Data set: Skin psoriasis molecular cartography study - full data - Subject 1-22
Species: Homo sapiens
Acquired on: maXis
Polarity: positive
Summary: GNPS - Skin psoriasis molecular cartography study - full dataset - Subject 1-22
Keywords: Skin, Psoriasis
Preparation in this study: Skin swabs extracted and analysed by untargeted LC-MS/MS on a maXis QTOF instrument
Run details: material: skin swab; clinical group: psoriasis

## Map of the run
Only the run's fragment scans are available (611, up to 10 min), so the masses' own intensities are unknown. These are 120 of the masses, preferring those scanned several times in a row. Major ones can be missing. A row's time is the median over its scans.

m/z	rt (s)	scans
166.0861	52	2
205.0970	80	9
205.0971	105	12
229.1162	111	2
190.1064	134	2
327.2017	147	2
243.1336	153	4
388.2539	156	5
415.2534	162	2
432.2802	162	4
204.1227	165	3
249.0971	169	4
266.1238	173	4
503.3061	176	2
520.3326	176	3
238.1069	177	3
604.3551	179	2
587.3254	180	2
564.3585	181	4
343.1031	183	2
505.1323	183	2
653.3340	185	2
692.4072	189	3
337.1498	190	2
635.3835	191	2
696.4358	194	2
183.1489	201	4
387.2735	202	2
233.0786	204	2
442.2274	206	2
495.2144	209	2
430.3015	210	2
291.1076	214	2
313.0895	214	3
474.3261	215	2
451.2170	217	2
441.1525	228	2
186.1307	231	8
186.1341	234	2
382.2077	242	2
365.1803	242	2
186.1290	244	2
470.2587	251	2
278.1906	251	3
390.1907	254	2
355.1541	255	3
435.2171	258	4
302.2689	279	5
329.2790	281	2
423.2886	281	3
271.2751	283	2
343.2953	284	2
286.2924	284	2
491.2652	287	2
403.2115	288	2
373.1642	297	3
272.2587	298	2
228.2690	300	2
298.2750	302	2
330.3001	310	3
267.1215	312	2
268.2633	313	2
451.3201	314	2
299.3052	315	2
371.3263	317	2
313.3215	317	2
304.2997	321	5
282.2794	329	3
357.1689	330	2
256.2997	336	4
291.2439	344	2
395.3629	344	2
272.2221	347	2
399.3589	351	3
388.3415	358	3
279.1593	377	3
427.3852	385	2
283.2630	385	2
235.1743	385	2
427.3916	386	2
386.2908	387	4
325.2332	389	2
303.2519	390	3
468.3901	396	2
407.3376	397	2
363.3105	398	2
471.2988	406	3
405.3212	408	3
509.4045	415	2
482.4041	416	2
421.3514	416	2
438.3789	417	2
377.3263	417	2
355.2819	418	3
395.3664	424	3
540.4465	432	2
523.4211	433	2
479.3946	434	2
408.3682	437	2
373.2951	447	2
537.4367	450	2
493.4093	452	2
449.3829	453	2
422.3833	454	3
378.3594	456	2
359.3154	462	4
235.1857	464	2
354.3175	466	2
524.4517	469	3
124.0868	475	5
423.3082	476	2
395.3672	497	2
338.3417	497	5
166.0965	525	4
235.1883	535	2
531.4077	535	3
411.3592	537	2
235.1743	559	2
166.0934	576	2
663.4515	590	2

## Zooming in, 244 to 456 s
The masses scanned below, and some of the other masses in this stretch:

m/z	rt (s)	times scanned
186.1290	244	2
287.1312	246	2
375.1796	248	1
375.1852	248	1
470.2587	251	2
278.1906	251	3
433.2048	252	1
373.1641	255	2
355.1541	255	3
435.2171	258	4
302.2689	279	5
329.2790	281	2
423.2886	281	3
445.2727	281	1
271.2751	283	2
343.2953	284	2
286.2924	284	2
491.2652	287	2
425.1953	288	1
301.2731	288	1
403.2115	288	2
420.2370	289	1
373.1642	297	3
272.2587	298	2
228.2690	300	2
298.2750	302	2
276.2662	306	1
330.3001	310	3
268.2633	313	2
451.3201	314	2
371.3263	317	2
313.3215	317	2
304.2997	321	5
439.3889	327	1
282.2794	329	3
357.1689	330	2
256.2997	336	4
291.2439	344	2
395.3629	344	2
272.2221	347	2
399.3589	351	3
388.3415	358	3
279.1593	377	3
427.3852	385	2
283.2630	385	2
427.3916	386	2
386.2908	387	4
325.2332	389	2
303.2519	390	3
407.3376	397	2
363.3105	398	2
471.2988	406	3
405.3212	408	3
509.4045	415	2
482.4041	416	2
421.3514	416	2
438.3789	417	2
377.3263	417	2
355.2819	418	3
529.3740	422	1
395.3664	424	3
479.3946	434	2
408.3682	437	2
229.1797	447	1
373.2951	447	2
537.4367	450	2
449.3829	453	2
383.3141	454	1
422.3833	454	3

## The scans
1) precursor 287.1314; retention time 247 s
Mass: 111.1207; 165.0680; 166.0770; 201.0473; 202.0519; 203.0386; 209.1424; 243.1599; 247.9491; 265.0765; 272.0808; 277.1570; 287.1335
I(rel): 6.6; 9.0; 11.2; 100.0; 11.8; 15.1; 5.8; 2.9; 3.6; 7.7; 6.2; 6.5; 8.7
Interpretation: [M+H]+ of C17H19ClN2; best candidate, uncertain: 1-[(4-Chlorophenyl)phenylmethyl]piperazine, Clc1ccc(C(c2ccccc2)N2CCNCC2)cc1. Estimated probability 0.66. Class: Benzene and substituted derivatives. A better scan would help confirm this.
Peak formulas, by exact mass: 166.0770 = C13H10+•; 201.0473 = C13H10Cl+ (loss of C4H10N2); 287.1335 = C17H20ClN2+ (precursor)
Chance of each structure for C17H19ClN2 [M+H]+: 1-[(4-Chlorophenyl)phenylmethyl]piperazine, Clc1ccc(C(c2ccccc2)N2CCNCC2)cc1, p=0.66; something else, p=0.34

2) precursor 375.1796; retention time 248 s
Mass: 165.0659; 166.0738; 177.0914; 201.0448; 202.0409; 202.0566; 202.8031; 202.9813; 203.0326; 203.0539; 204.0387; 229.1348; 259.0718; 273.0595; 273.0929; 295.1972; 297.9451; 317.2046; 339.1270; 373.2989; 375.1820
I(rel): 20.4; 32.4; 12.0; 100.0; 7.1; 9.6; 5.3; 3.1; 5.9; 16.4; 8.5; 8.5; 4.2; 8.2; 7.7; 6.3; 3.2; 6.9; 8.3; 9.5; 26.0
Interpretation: Ion formula probably C21H27O6+. A better scan would help confirm this. Much of the strong signal is not assigned to this ion.

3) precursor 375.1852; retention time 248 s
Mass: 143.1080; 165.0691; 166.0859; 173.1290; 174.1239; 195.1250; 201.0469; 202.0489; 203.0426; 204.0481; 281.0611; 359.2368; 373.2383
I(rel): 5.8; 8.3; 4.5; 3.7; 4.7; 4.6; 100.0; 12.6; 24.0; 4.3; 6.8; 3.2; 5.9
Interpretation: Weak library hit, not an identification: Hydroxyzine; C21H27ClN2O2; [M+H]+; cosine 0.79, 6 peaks.

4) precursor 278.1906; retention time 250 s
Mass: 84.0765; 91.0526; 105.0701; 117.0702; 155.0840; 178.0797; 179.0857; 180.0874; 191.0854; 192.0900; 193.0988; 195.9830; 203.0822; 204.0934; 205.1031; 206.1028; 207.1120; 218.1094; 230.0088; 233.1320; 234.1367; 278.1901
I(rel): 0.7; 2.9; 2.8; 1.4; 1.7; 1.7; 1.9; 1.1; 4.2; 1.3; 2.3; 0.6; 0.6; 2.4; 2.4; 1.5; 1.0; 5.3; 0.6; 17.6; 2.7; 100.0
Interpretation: The ion is C20H24N+. A better scan would help confirm this. Estimated probability 0.98.
Peak formulas, by exact mass: 105.0701 = C8H9+; 117.0702 = C9H9+; 179.0857 = C14H11+ (loss of C6H13N); 191.0854 = C15H11+ (loss of C5H13N); 204.0934 = C16H12+•; 218.1094 = C17H14+•; 233.1320 = C18H17+ (loss of C2H7N); 278.1901 = C20H24N+ (precursor)

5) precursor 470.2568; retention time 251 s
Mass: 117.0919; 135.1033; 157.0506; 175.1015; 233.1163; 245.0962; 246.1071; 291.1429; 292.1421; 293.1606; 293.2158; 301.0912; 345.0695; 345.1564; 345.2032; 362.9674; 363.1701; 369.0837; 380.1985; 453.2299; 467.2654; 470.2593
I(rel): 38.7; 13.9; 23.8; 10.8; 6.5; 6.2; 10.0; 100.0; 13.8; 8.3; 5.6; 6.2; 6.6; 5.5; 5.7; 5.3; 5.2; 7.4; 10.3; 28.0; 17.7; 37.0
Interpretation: Losses from the precursor: NH3 to 453.2299. Fragments with one fitting formula: 117.0919 C6H13O2+. Candidate ion formulas, none certain: C24H40NO6S+, score 0.42.

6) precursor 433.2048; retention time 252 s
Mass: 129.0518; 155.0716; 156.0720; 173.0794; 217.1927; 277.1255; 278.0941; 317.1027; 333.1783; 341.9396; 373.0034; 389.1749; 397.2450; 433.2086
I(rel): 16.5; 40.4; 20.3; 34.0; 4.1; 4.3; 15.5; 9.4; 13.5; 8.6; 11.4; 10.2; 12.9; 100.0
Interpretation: Ion formula probably C20H33O10+. A better scan would help confirm this.

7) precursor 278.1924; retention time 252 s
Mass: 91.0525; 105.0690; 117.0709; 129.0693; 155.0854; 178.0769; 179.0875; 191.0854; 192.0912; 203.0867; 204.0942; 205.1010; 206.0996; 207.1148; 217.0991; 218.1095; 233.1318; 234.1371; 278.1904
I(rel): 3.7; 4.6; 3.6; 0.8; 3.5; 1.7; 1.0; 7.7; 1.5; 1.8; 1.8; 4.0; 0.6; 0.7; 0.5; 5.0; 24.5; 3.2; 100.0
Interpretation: Ion formula probably C20H24N+. A better scan would help confirm this. Estimated probability 0.76.
Peak formulas, by exact mass: 105.0690 = C8H9+; 117.0709 = C9H9+; 155.0854 = C12H11+; 191.0854 = C15H11+ (loss of C5H13N); 205.1010 = C16H13+ (loss of C4H11N); 218.1095 = C17H14+•; 233.1318 = C18H17+ (loss of C2H7N); 278.1904 = C20H24N+ (precursor)

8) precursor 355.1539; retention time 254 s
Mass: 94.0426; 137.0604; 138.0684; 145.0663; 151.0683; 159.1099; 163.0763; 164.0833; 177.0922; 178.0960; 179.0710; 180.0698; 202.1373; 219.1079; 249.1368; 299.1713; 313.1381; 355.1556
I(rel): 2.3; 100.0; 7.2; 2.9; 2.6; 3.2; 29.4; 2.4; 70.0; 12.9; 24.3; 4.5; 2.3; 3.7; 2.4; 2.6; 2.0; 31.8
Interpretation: [M+H-H2O]+ of C21H24O6; best candidate, uncertain: Tetrahydrocurcumin, COc1cc(CCC(=O)CC(=O)CCc2ccc(O)c(OC)c2)ccc1O. Estimated probability 0.63.
Peak formulas, by exact mass: 137.0604 = C8H9O2+; 163.0763 = C10H11O2+; 177.0922 = C11H13O2+; 179.0710 = C10H11O3+; 355.1556 = C21H23O5+ (precursor)
Chance of each structure for C21H24O6 [M+H-H2O]+: Tetrahydrocurcumin, COc1cc(CCC(=O)CC(=O)CCc2ccc(O)c(OC)c2)ccc1O, p=0.63; 1,7-bis(3-hydroxy-4-methoxyphenyl)heptane-3,5-dione, COc1ccc(CCC(=O)CC(=O)CCc2ccc(OC)c(O)c2)cc1O, p=0.11; COc1ccc(CCC(=O)CC(=O)CCc2ccc(O)c(OC)c2)cc1O, p=0.11; COc1cc(CCC(=O)CC(=O)CCc2ccc(O)c(CO)c2)ccc1O, p=0.04; something else, p=0.11

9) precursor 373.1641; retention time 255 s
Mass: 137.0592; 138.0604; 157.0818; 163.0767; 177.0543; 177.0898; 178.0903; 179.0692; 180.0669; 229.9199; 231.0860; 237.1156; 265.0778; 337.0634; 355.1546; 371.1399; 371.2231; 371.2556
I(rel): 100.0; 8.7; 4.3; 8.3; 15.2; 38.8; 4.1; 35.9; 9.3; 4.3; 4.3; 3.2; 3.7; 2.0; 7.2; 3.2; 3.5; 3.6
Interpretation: Comes out with scan 8, and the two masses fit one molecule, C21H24O6, as [M+H-H2O]+ there and [M+H]+ here. [M+H]+ of C21H24O6; probably Tetrahydrocurcumin, COc1cc(CCC(=O)CC(=O)CCc2ccc(O)c(OC)c2)ccc1O or a near isomer. Estimated probability 0.78.
Peak formulas, by exact mass: 137.0592 = C8H9O2+; 177.0543 = C10H9O3+; 177.0898 = C11H13O2+; 179.0692 = C10H11O3+; 231.0860 = C10H15O6+; 355.1546 = C21H23O5+ (loss of H2O)
Chance of each structure for C21H24O6 [M+H]+: Tetrahydrocurcumin, COc1cc(CCC(=O)CC(=O)CCc2ccc(O)c(OC)c2)ccc1O, p=0.27; COc1ccc(CCC(=O)CC(=O)CCc2ccc(O)c(OC)c2)cc1O, p=0.11; 5-hydroxy-1,7-bis(3-hydroxy-4-methoxyphenyl)hept-4-en-3-one, COc1ccc(CCC(=O)C=C(O)CCc2ccc(OC)c(O)c2)cc1O, p=0.08; 1,7-bis(4-hydroxy-2-methoxyphenyl)heptane-3,5-dione, COc1cc(O)ccc1CCC(=O)CC(=O)CCc1ccc(O)cc1OC, p=0.06; something else, p=0.48

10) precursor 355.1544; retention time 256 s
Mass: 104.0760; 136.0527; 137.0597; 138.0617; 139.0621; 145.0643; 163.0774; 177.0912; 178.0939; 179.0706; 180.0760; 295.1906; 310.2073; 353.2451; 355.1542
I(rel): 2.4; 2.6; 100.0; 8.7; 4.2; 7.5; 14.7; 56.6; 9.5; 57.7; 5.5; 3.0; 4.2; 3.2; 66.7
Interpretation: Appears at about the same time as scan 9, and together they fit one molecule, C21H24O6, as [M+H]+ there and [M+H-H2O]+ here. [M+H-H2O]+ of C21H24O6; best candidate, uncertain: Tetrahydrocurcumin, COc1cc(CCC(=O)CC(=O)CCc2ccc(O)c(OC)c2)ccc1O. Estimated probability 0.64.
Peak formulas, by exact mass: 137.0597 = C8H9O2+; 145.0643 = C10H9O+; 177.0912 = C11H13O2+; 179.0706 = C10H11O3+; 355.1542 = C21H23O5+ (precursor)
Chance of each structure for C21H24O6 [M+H-H2O]+: Tetrahydrocurcumin, COc1cc(CCC(=O)CC(=O)CCc2ccc(O)c(OC)c2)ccc1O, p=0.64; 1,7-bis(3-hydroxy-4-methoxyphenyl)heptane-3,5-dione, COc1ccc(CCC(=O)CC(=O)CCc2ccc(OC)c(O)c2)cc1O, p=0.11; COc1ccc(CCC(=O)CC(=O)CCc2ccc(O)c(OC)c2)cc1O, p=0.11; COc1cc(CCC(=O)CC(=O)CCc2ccc(O)c(CO)c2)ccc1O, p=0.04; something else, p=0.10

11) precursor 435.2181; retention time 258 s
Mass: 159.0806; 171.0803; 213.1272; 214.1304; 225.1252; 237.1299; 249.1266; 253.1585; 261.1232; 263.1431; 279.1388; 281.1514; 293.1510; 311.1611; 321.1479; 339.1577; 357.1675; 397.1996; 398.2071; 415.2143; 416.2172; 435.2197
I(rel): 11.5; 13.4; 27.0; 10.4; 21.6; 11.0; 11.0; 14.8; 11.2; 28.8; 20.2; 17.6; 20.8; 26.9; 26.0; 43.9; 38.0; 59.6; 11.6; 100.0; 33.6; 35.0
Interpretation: Likely Triamcinolone acetonide, CC1(C)OC2CC3C4CCC5=CC(=O)C=CC5(C)C4(F)C(O)CC3(C)C2(C(=O)CO)O1 (C24H31FO6, [M+H]+). Estimated probability 0.71. Class: Steroids and steroid derivatives.
Peak formulas, by exact mass: 237.1299 = C14H18FO2+; 249.1266 = C15H18FO2+; 263.1431 = C16H20FO2+; 279.1388 = C16H20FO3+; 281.1514 = C19H21O2+; 357.1675 = C21H25O5+ (loss of C3H7FO); 415.2143 = C24H31O6+ (loss of HF); 435.2197 = C24H32FO6+ (precursor)
Chance of each structure for C24H31FO6 [M+H]+: Triamcinolone acetonide, CC1(C)OC2CC3C4CCC5=CC(=O)C=CC5(C)C4(F)C(O)CC3(C)C2(C(=O)CO)O1, p=0.71; something else, p=0.29

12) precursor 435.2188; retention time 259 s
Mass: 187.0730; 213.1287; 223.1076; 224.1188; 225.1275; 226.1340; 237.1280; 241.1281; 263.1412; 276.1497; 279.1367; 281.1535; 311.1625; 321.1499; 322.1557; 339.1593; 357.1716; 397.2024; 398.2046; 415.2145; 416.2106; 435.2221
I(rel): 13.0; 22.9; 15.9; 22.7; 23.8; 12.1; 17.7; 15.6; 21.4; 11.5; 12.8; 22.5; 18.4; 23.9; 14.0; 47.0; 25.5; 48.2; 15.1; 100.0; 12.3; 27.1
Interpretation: [M+H]+ of C24H31FO6; best candidate, uncertain: Triamcinolone acetonide, CC1(C)OC2CC3C4CCC5=CC(=O)C=CC5(C)C4(F)C(O)CC3(C)C2(C(=O)CO)O1. Estimated probability 0.68. Class: Steroids and steroid derivatives.
Peak formulas, by exact mass: 226.1340 = C16H18O+•; 276.1497 = C17H21FO2+•; 279.1367 = C16H20FO3+; 311.1625 = C20H23O3+; 357.1716 = C18H26FO6+ (loss of C6H6); 435.2221 = C24H32FO6+ (precursor)
Chance of each structure for C24H31FO6 [M+H]+: Triamcinolone acetonide, CC1(C)OC2CC3C4CCC5=CC(=O)C=CC5(C)C4(F)C(O)CC3(C)C2(C(=O)CO)O1, p=0.68; something else, p=0.32

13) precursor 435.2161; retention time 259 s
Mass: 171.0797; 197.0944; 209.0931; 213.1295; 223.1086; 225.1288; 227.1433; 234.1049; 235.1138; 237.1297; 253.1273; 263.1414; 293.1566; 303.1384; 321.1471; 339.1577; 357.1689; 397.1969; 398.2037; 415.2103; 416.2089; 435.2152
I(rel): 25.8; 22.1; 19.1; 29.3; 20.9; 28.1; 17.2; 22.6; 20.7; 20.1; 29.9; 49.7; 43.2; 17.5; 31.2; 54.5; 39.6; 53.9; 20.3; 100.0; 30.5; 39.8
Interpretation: [M+H]+ of C24H31FO6; best candidate, uncertain: Triamcinolone acetonide, CC1(C)OC2CC3C4CCC5=CC(=O)C=CC5(C)C4(F)C(O)CC3(C)C2(C(=O)CO)O1. Estimated probability 0.68. Class: Steroids and steroid derivatives.
Peak formulas, by exact mass: 171.0797 = C12H11O+; 197.0944 = C14H13O+; 213.1295 = C12H18FO2+; 235.1138 = C14H16FO2+; 237.1297 = C14H18FO2+; 293.1566 = C17H22FO3+; 415.2103 = C24H31O6+ (loss of HF); 435.2152 = C24H32FO6+ (precursor)
Chance of each structure for C24H31FO6 [M+H]+: Triamcinolone acetonide, CC1(C)OC2CC3C4CCC5=CC(=O)C=CC5(C)C4(F)C(O)CC3(C)C2(C(=O)CO)O1, p=0.68; something else, p=0.32

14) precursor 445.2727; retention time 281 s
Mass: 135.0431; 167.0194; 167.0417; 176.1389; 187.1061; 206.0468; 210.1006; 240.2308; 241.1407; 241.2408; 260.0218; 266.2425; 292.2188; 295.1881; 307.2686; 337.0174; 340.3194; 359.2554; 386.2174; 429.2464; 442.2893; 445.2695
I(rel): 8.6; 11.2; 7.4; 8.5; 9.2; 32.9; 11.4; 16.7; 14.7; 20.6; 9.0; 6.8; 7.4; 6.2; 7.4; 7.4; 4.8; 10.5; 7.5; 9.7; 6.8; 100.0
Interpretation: [M+Na]+ of C20H42N2O5S; probably CCCCCCCCCCCC(=O)NCCC[N+](C)(C)CC(O)CS(=O)(=O)[O-] or a near isomer. Another ion of the same compound would help confirm this. Estimated probability 0.70.
Peak formulas, by exact mass: 135.0431 = C8H7O2+; 240.2308 = C15H30NO+; 241.1407 = C11H22NaO4+; 295.1881 = C15H28NaO4+; 359.2554 = C18H35N2O5+; 445.2695 = C20H42N2NaO5S+ (precursor)

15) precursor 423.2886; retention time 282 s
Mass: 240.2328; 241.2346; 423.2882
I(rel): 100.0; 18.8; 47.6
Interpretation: Comes out with scan 14, and the two masses fit one molecule, C20H42N2O5S, as [M+Na]+ there and [M+H]+ here. [M+H]+ of C20H42N2O5S; probably CCCCCCCCCCCC(=O)NCCC[N+](C)(C)CC(O)CS(=O)(=O)[O-] or a near isomer. Estimated probability 0.77.
Peak formulas, by exact mass: 240.2328 = C15H30NO+; 423.2882 = C20H43N2O5S+ (precursor)

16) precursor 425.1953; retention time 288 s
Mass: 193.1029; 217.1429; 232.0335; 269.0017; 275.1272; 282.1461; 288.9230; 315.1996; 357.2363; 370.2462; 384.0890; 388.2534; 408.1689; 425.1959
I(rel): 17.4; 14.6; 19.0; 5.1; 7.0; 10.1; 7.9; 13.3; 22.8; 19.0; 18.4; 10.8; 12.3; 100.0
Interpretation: Ion formula probably C23H30NaO6+. Another ion of the same compound would help confirm this.

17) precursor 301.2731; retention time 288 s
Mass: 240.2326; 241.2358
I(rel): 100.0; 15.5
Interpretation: Ion formula probably C18H37O3+. Another ion of the same compound would help confirm this. Much of the strong signal is not assigned to this ion.

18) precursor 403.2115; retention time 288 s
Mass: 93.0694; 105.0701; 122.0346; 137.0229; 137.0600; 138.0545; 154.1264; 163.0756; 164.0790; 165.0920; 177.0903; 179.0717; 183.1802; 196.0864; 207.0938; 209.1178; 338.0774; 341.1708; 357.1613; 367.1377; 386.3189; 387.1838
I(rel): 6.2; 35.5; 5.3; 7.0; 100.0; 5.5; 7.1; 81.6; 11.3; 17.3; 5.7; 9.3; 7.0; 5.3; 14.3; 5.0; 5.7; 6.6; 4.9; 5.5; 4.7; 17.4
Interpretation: Ion C23H31O6+, likely [M+H]+ of C23H30O6; structure open. Estimated probability 0.83.
Peak formulas, by exact mass: 93.0694 = C7H9+; 105.0701 = C8H9+; 137.0229 = C7H5O3+; 137.0600 = C8H9O2+; 163.0756 = C10H11O2+; 165.0920 = C10H13O2+; 177.0903 = C11H13O2+; 209.1178 = C12H17O3+
Chance of each structure for C23H30O6 [M+H]+: CCOC(CCc1ccc(O)c(OC)c1)CC(=O)CCc1ccc(O)c(OC)c1 (in silico), p=0.20; something else, p=0.80

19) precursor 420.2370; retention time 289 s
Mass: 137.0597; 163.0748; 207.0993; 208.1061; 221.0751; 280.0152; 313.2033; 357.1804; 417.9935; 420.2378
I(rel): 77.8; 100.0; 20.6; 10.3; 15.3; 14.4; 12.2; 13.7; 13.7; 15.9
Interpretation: Ion formula probably C23H34NO6+. Another ion of the same compound would help confirm this. Estimated probability 0.80.
Peak formulas, by exact mass: 137.0597 = C8H9O2+; 163.0748 = C10H11O2+; 313.2033 = C20H27NO2+•; 420.2378 = C23H34NO6+ (precursor)

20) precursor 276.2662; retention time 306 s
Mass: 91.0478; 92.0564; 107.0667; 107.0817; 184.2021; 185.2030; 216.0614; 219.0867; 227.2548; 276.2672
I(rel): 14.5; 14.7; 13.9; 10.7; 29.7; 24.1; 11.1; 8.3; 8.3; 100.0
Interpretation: Ion formula probably C19H34N+. A better scan would help confirm this.

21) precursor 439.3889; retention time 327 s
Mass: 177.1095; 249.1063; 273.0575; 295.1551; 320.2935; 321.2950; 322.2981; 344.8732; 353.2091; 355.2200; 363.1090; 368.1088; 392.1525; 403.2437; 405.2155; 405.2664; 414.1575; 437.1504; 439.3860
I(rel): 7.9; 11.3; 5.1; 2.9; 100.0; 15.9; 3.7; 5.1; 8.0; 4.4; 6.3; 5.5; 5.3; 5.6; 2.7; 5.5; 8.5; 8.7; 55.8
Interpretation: [M]+ of C26H51N2O3; probably CCCCCC=CCC=CCCCCCCCC(=O)NCCC[N+](C)(C)CC(O)CO or a near isomer. A better scan would help confirm this. Estimated probability 0.71.
Peak formulas, by exact mass: 320.2935 = C21H38NO+; 439.3860 = C26H51N2O3+ (precursor)

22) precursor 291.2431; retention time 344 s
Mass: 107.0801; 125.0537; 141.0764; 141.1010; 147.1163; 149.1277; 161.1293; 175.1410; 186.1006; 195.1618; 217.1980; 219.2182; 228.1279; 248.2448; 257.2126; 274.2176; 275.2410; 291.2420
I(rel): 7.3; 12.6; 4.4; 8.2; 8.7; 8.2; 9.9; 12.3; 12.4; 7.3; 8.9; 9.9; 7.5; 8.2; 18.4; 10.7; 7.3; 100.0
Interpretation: Ion formula probably C18H31N2O+. A better scan would help confirm this.

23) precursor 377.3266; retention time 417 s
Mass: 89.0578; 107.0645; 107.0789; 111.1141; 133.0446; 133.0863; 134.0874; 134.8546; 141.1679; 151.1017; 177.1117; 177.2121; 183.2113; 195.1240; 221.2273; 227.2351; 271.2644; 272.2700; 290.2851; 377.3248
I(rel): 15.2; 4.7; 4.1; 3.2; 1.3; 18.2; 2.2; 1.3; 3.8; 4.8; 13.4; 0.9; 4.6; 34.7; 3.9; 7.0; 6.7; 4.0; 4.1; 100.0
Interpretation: Tentatively 2-[2-[2-(2-tridecoxyethoxy)ethoxy]ethoxy]ethanol, CCCCCCCCCCCCCOCCOCCOCCOCCO or a related isomer (C21H44O5, [M+H]+). Estimated probability 0.54. Class: Organooxygen compounds.
Peak formulas, by exact mass: 183.2113 = C13H27+; 195.1240 = C8H19O5+; 227.2351 = C15H31O+; 271.2644 = C17H35O2+; 377.3248 = C21H45O5+ (precursor)

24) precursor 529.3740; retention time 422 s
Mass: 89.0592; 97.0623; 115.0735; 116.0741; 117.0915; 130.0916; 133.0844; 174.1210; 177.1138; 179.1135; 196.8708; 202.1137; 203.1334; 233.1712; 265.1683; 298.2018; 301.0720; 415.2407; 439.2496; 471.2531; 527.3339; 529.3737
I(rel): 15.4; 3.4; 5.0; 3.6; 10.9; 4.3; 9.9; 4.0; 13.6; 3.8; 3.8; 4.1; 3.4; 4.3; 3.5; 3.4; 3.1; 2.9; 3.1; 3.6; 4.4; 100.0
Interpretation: Ion formula probably C27H54NaO8+. Another ion of the same compound would help confirm this.

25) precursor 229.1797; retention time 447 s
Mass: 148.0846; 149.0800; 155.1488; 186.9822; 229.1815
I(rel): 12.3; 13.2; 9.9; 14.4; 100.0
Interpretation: Ion formula probably C13H25O3+.

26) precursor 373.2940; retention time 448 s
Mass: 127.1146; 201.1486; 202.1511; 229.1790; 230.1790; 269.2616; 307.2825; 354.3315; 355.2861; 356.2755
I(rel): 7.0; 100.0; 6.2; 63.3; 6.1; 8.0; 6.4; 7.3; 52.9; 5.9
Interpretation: Ion formula probably C21H41O5+.
Peak formulas, by exact mass: 201.1486 = C11H21O3+; 229.1790 = C13H25O3+; 355.2861 = C21H39O4+ (loss of H2O)

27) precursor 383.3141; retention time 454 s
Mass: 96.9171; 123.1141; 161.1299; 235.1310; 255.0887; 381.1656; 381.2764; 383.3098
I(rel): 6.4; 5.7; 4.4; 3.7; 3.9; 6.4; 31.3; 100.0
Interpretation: The ion is C21H44NaO4+. Another ion of the same compound would help confirm this.

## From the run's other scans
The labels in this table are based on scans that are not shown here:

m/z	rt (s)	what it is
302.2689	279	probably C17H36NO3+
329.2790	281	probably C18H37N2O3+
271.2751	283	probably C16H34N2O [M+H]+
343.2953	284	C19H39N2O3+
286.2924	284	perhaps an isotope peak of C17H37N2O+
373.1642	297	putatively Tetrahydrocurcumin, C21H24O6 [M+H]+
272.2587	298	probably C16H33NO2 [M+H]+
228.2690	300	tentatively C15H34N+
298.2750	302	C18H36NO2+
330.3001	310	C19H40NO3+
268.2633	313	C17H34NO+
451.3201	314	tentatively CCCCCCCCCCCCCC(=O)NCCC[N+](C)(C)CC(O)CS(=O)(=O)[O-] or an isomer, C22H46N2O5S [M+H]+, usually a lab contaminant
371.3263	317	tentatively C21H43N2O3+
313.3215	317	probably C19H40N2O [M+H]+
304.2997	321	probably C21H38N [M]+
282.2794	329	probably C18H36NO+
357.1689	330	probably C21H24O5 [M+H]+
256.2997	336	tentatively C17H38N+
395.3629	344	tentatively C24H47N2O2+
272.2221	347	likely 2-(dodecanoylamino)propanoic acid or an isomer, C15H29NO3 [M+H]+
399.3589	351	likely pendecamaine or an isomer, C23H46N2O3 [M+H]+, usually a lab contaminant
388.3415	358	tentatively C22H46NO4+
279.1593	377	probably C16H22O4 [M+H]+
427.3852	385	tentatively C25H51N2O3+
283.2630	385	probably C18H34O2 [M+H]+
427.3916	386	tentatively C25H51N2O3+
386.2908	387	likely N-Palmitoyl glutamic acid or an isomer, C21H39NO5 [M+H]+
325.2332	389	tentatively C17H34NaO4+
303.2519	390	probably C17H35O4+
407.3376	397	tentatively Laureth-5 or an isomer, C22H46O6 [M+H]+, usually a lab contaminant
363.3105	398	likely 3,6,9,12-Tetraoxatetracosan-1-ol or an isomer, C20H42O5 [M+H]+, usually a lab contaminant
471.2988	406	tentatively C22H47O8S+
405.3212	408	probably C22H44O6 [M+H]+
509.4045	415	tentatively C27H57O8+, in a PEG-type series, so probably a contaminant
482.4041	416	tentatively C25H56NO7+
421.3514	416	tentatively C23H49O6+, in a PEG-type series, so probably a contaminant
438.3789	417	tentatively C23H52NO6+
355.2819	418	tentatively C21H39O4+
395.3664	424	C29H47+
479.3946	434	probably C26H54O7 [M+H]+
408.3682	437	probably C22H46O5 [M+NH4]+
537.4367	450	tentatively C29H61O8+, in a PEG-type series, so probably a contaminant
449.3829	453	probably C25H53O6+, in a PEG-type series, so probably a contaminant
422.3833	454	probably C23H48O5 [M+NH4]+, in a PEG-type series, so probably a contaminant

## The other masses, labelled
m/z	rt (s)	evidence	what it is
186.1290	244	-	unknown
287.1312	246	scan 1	tentatively 1-[(4-Chlorophenyl)phenylmethyl]piperazine, C17H19ClN2 [M+H]+
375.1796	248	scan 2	tentatively C21H27O6+ (the spectrum may be mixed)
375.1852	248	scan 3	unknown
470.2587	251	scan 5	unknown
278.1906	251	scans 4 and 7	probably C20H24N+
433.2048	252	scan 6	tentatively C20H33O10+
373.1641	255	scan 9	likely Tetrahydrocurcumin or an isomer, C21H24O6 [M+H]+
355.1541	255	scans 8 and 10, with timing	probably [M+H-H2O]+ of the molecule that gives 373.1641 (likely Tetrahydrocurcumin or an isomer)
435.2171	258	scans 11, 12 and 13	likely Triamcinolone acetonide, C24H31FO6 [M+H]+
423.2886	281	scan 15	likely CCCCCCCCCCCC(=O)NCCC[N+](C)(C)CC(O)CS(=O)(=O)[O-] or an isomer, C20H42N2O5S [M+H]+, usually a lab contaminant
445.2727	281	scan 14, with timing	probably [M+Na]+ of the molecule that gives 423.2886 (C20H42N2O5S), usually a lab contaminant
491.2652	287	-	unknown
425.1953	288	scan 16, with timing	probably [M+Na]+ of the molecule that gives 403.2115 (C23H30O6)
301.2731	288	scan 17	tentatively C18H37O3+ (the spectrum may be mixed)
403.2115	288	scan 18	probably C23H30O6 [M+H]+
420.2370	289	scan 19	tentatively C23H34NO6+
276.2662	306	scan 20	tentatively C19H34N+
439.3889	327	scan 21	likely CCCCCC=CCC=CCCCCCCCC(=O)NCCC[N+](C)(C)CC(O)CO or an isomer, C26H51N2O3 [M]+, usually a lab contaminant
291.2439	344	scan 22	tentatively C18H31N2O+
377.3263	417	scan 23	tentatively 2-[2-[2-(2-tridecoxyethoxy)ethoxy]ethoxy]ethanol or an isomer, C21H44O5 [M+H]+, usually a lab contaminant
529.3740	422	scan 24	tentatively C27H54NaO8+
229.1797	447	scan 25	tentatively C13H25O3+
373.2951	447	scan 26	tentatively C21H41O5+
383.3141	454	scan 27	probably C21H44NaO4+

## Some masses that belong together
- At 255 s, 2 masses probably come from one molecule, likely Tetrahydrocurcumin or an isomer (C21H24O6): 373.1641 [M+H]+ and 355.1541 [M+H-H2O]+.
- At 281 s, 2 masses probably come from one molecule, likely CCCCCCCCCCCC(=O)NCCC[N+](C)(C)CC(O)CS(=O)(=O)[O-] or an isomer (C20H42N2O5S), usually a lab contaminant: 423.2886 [M+H]+ and 445.2727 [M+Na]+.
- At 288 s, 2 masses probably come from one molecule, C23H30O6: 403.2115 [M+H]+ and 425.1953 [M+Na]+.